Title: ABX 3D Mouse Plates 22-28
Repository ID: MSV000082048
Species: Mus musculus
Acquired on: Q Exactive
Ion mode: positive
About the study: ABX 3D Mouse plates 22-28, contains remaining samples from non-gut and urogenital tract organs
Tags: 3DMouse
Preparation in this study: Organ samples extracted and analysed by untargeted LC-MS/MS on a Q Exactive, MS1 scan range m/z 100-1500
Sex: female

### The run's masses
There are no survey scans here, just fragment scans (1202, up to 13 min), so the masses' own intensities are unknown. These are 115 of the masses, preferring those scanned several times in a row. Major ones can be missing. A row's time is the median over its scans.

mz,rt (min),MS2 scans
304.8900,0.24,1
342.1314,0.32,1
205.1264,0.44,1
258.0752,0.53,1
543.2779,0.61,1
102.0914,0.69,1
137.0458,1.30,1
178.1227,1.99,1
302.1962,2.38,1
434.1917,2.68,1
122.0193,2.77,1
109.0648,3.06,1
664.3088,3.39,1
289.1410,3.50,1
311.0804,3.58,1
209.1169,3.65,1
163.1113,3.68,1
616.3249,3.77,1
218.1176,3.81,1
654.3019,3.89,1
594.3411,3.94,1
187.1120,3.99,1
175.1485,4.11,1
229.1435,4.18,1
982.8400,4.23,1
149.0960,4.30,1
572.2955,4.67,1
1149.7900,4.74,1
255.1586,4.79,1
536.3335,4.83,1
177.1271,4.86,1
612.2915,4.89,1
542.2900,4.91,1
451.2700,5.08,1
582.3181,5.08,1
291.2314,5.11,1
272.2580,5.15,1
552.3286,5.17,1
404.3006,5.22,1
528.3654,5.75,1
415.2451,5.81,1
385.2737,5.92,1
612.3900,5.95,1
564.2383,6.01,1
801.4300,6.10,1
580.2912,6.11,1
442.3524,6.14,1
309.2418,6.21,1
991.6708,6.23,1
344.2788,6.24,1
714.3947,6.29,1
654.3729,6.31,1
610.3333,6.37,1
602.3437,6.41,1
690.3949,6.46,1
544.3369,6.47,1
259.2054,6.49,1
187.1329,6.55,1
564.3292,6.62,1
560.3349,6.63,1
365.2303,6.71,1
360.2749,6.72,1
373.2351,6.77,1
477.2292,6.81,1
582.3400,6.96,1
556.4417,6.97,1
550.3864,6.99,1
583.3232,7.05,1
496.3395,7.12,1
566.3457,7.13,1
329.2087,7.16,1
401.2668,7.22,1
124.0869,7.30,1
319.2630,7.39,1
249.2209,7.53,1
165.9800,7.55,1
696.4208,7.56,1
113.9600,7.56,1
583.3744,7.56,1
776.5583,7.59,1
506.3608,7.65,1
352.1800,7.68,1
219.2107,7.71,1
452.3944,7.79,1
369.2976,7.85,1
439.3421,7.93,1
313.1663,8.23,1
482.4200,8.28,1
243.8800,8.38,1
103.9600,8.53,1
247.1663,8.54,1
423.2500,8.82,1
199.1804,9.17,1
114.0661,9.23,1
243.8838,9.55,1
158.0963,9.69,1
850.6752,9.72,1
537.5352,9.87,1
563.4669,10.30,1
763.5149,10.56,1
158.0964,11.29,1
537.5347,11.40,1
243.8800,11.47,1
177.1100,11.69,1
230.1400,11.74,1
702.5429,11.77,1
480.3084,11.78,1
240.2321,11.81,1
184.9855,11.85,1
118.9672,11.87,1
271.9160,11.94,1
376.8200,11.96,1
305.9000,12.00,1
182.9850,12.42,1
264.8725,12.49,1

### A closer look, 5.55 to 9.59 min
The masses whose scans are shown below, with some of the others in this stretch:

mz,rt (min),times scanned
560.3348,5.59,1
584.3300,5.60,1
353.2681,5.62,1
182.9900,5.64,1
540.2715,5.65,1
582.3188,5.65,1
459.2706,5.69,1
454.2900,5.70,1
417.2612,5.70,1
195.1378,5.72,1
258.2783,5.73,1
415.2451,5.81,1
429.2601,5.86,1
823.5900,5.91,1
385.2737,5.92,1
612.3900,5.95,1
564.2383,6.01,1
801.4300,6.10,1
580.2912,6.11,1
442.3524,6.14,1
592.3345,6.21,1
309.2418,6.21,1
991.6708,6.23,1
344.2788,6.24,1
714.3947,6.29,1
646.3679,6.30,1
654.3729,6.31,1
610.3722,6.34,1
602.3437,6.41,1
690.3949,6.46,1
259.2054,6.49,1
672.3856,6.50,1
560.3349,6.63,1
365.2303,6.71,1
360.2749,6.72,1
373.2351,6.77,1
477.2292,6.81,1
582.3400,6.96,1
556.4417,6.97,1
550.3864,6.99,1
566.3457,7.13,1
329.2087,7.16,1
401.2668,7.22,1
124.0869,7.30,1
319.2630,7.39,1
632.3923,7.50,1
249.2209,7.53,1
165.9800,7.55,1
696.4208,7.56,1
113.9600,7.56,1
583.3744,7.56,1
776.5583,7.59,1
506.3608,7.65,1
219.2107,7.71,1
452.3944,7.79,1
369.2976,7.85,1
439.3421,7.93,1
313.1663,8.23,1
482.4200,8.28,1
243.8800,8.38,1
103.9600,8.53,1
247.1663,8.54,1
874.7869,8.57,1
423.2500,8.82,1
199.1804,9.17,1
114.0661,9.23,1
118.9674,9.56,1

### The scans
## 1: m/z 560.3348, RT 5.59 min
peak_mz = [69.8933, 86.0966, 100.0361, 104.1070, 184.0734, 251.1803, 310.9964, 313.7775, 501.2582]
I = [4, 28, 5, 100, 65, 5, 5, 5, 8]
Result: Tentative composition C28H51NO8P+. This ion alone may not settle the call.
Peaks:
86.0966 C5H12N+
104.1070 C5H14NO+
184.0734 C5H15NO4P+
251.1803 C19H23+

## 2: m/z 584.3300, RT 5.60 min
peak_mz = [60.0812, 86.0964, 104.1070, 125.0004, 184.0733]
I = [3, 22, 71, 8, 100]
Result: Fragments with one fitting formula: 104.1070 C5H14NO+, 86.0964 C5H12N+. Possible markers: 104.1070 (choline). Formula: undetermined. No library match.

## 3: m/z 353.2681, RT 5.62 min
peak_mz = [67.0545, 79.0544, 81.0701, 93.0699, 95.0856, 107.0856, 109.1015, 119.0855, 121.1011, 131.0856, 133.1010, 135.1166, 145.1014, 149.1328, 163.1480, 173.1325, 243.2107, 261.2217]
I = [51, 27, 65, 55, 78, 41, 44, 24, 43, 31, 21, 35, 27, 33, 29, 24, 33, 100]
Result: Tentatively the lipid MG 18:3 (C21H36O4, [M+H]+).
Peaks:
67.0545 C5H7+
79.0544 C6H7+
81.0701 C6H9+
93.0699 C7H9+
95.0856 C7H11+
107.0856 C8H11+
109.1015 C8H13+
119.0855 C9H11+
121.1011 C9H13+
131.0856 C10H11+
133.1010 C10H13+
135.1166 C10H15+
145.1014 C11H13+
149.1328 C11H17+
163.1480 C12H19+
173.1325 C13H17+
243.2107 C18H27+
261.2217 C18H29O+ (C3H8O3 lost)

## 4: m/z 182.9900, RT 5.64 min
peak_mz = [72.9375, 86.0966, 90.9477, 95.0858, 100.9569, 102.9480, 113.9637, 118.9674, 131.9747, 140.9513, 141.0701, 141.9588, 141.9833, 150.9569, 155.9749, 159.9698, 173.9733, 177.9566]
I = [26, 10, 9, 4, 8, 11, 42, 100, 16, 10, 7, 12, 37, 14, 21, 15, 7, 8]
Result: Likely inorganic or metal-containing ion.

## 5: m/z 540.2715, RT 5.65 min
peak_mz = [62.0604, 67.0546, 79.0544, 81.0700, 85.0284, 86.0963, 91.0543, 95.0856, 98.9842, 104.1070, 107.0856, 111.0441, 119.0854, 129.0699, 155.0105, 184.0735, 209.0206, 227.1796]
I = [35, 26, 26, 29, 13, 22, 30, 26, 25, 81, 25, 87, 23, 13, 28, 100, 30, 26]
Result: Fragments with one fitting formula: 129.0699 C10H9+, 119.0854 C9H11+, 111.0441 C6H7O2+, 107.0856 C8H11+, 104.1070 C5H14NO+, 95.0856 C7H11+, 91.0543 C7H7+, 86.0963 C5H12N+, 85.0284 C4H5O2+, 81.0700 C6H9+, 79.0544 C6H7+, 67.0546 C5H7+, 62.0604 C2H8NO+. Possible markers: 104.1070 (choline), 91.0543 (benzyl or tropylium). Ranked ion formulas (unconfirmed): C27H43NO8P+, score 0.37. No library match.

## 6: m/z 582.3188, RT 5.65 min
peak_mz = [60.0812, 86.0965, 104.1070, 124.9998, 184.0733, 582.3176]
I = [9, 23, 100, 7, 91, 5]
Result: Tentative composition C30H49NO8P+.
Peaks:
60.0812 C3H10N+
86.0965 C5H12N+
104.1070 C5H14NO+
124.9998 C2H6O4P+
184.0733 C5H15NO4P+
582.3176 C30H49NO8P+ (precursor)

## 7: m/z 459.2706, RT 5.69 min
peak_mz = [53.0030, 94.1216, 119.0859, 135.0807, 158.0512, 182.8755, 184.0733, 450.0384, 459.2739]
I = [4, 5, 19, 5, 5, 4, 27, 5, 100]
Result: Fragments with one fitting formula: 135.0807 C9H11O+, 119.0859 C9H11+. Formula: undetermined. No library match.

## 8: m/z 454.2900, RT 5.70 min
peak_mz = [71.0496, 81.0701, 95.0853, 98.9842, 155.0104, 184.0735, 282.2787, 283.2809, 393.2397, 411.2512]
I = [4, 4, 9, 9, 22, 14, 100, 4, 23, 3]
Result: Probably LPE 16:0, C21H44NO7P, as [M+H]+.
Peaks:
71.0496 C4H7O+
81.0701 C6H9+
95.0853 C7H11+
98.9842 H4O4P+
155.0104 C3H8O5P+
184.0735 C5H15NO4P+
282.2787 C18H36NO+
393.2397 C19H38O6P+ (C2H7NO lost)

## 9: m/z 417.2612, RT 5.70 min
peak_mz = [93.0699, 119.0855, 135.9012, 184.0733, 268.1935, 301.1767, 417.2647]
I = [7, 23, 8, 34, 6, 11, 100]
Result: Fragments with one fitting formula: 119.0855 C9H11+, 93.0699 C7H9+. Formula: undetermined. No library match.

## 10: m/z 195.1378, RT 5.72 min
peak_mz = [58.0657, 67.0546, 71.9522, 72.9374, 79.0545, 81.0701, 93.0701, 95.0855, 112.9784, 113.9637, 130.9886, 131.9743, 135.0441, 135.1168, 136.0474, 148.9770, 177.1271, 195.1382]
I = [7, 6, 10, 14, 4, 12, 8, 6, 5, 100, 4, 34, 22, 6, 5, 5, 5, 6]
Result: Ion C12H19O2+, likely [M+H]+ of C12H18O2; structure open. Much of the strong signal is not assigned to this ion.

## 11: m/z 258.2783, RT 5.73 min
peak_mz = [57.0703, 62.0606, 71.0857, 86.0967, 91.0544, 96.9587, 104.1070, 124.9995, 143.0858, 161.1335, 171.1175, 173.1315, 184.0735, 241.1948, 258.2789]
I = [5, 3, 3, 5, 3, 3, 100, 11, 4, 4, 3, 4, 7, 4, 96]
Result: Ion C16H36NO+, likely [M+H]+ of C16H35NO; structure open.
Peaks:
57.0703 C4H9+
86.0967 C5H12N+
104.1070 C5H14NO+
258.2789 C16H36NO+ (precursor)

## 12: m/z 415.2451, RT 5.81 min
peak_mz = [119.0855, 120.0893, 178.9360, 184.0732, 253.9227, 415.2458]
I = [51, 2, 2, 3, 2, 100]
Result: Composition C23H36NaO5+; not identified further. This ion alone may not settle the call.
Peaks:
119.0855 C9H11+
415.2458 C23H36NaO5+ (precursor)

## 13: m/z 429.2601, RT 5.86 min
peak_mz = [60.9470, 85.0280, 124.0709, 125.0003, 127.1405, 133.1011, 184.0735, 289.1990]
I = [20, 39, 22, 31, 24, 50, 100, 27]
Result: Fragments with one fitting formula: 133.1011 C10H13+, 85.0280 C4H5O2+. Formula: undetermined. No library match.

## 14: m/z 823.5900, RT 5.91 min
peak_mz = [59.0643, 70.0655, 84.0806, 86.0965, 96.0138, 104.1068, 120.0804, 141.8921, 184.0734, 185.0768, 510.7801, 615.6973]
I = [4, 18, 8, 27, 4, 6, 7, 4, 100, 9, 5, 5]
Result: Probably PC 38:6, C46H80NO8P, as [M+NH4]+.
Peaks:
70.0655 C4H8N+
84.0806 C5H10N+
86.0965 C5H12N+
104.1068 C5H14NO+
120.0804 C8H10N+
184.0734 C5H15NO4P+

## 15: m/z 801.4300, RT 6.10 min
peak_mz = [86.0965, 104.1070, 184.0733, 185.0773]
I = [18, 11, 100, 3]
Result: Fragments with one fitting formula: 104.1070 C5H14NO+, 86.0965 C5H12N+. Formula: undetermined. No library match.

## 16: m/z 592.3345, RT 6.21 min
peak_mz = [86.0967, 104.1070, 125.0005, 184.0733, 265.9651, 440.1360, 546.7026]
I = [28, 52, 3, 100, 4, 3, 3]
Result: Composition C30H52NNaO7P+; not identified further. Class: Glycerophospholipids.
Peaks:
86.0967 C5H12N+
104.1070 C5H14NO+

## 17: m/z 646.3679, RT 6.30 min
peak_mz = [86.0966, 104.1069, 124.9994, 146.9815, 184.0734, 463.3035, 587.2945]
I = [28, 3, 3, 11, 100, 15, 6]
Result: Tentative composition C30H58NNaO10P+.
Peaks:
86.0966 C5H12N+
146.9815 C2H5NaO4P+
463.3035 C25H44NaO6+
587.2945 C27H49NaO10P+ (C3H9N lost)

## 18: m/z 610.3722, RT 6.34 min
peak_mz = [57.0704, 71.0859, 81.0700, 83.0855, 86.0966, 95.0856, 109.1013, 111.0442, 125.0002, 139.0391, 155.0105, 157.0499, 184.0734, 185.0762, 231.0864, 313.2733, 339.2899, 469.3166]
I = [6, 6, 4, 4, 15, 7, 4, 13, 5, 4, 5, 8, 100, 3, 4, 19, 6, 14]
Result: Ion C29H57NO10P+, likely [M+H]+ of C29H56NO10P; structure open. This scan alone may not settle the call.
Peaks:
57.0704 C4H9+
71.0859 C5H11+
86.0966 C5H12N+
95.0856 C7H11+
111.0442 C6H7O2+
125.0002 C2H6O4P+
155.0105 C3H8O5P+
157.0499 C7H9O4+
184.0734 C5H15NO4P+
231.0864 C10H15O6+
313.2733 C19H37O3+
339.2899 C21H39O3+
469.3166 C26H45O7+

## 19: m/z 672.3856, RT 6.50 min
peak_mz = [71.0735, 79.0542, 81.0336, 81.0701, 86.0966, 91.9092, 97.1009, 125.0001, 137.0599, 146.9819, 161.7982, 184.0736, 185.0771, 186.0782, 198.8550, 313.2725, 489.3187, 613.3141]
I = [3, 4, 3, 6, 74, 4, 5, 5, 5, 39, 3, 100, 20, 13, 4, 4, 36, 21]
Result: Composition C32H60NNaO10P+; not identified further. Class: Glycerophospholipids.
Peaks:
81.0701 C6H9+
86.0966 C5H12N+
97.1009 C7H13+
137.0599 C8H9O2+
146.9819 C2H5NaO4P+
313.2725 C19H37O3+
613.3141 C29H51NaO10P+ (C3H9N lost)

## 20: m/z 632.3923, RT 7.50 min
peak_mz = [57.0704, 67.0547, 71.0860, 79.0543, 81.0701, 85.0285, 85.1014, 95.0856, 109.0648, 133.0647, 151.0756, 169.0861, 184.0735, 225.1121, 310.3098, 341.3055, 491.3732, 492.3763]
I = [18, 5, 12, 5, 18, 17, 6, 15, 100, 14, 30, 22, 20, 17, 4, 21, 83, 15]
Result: Tentative composition C32H59NO9P+.
Peaks:
57.0704 C4H9+
67.0547 C5H7+
71.0860 C5H11+
79.0543 C6H7+
81.0701 C6H9+
85.0285 C4H5O2+
85.1014 C6H13+
95.0856 C7H11+
109.0648 C7H9O+
133.0647 C9H9O+
151.0756 C9H11O2+
169.0861 C9H13O3+
184.0735 C5H15NO4P+
225.1121 C12H17O4+
310.3098 C20H40NO+
341.3055 C21H41O3+
491.3732 C30H51O5+

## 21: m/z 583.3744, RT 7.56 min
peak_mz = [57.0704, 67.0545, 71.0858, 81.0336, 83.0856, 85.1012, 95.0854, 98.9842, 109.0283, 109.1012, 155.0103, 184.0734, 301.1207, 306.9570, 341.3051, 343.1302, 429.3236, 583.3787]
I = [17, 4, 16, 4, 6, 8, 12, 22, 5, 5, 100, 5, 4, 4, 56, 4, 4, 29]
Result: Fragments with one fitting formula: 109.1012 C8H13+, 95.0854 C7H11+, 85.1012 C6H13+, 83.0856 C6H11+, 71.0858 C5H11+, 57.0704 C4H9+. Ranked ion formulas (unconfirmed): C32H56O7P+, score 0.38. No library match.

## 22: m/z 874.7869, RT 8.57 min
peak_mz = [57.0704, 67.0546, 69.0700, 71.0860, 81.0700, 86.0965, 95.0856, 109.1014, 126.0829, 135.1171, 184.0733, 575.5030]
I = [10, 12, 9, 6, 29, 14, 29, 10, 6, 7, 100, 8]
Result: Fragments with one fitting formula: 135.1171 C10H15+, 109.1014 C8H13+, 95.0856 C7H11+, 86.0965 C5H12N+, 81.0700 C6H9+, 71.0860 C5H11+, 69.0700 C5H9+, 67.0546 C5H7+, 57.0704 C4H9+. Formula: undetermined. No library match.

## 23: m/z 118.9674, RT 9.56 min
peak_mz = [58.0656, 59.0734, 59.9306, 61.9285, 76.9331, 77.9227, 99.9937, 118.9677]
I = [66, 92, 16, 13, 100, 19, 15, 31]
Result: Likely inorganic or metal-containing ion.

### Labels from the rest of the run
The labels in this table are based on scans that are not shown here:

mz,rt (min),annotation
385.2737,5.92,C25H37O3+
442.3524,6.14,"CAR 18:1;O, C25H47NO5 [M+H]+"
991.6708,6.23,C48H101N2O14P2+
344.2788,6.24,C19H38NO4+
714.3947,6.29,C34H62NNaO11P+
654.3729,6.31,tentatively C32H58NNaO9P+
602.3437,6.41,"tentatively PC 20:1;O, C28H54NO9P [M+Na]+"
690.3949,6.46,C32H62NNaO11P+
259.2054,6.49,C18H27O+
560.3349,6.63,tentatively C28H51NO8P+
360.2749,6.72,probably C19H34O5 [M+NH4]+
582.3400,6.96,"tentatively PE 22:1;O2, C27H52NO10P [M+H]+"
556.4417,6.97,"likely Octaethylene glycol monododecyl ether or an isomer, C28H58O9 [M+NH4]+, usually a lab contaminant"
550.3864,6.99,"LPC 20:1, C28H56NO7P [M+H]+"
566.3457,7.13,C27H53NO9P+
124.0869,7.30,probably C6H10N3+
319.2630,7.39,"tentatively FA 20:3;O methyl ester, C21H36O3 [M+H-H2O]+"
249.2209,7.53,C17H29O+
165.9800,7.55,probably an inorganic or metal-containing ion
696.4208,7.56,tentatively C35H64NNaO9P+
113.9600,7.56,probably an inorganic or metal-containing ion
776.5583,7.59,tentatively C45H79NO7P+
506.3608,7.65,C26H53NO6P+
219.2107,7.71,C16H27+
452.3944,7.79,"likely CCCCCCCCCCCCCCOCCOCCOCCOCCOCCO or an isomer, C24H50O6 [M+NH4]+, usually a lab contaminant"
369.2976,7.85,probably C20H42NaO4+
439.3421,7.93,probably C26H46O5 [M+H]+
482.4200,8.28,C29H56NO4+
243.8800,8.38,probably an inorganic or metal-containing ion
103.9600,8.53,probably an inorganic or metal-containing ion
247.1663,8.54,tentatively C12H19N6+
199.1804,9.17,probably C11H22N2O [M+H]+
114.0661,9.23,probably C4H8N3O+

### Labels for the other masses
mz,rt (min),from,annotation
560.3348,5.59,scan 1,tentatively C28H51NO8P+
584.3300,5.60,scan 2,no label
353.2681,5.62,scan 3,"tentatively MG 18:3, C21H36O4 [M+H]+"
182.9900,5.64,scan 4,probably an inorganic or metal-containing ion
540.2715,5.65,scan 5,no label
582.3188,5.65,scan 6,tentatively C30H49NO8P+
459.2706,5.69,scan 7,no label
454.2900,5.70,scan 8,"likely LPE 16:0, C21H44NO7P [M+H]+"
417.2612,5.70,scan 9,no label
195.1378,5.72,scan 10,probably C12H18O2 [M+H]+ (the spectrum may be mixed)
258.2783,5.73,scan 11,probably C16H35NO [M+H]+
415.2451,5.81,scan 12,probably C23H36NaO5+
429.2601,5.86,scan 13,no label
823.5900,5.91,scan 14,"likely PC 38:6, C46H80NO8P [M+NH4]+"
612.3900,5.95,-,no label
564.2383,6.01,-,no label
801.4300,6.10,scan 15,no label
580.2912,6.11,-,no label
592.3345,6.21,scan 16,C30H52NNaO7P+
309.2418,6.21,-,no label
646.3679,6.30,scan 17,tentatively C30H58NNaO10P+
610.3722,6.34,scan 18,probably C29H56NO10P [M+H]+
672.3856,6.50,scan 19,C32H60NNaO10P+
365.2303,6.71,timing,probably [M+Na]+ of the molecule that gives 360.2749 (C19H34O5)
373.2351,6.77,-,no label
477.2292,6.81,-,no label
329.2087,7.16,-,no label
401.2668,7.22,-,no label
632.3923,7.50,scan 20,tentatively C32H59NO9P+
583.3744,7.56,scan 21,no label
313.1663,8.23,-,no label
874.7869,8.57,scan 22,no label
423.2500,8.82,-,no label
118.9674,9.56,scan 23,probably an inorganic or metal-containing ion

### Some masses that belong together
- At 6.72 min, 2 masses probably come from one molecule, C19H34O5: 360.2749 [M+NH4]+ and 365.2303 [M+Na]+.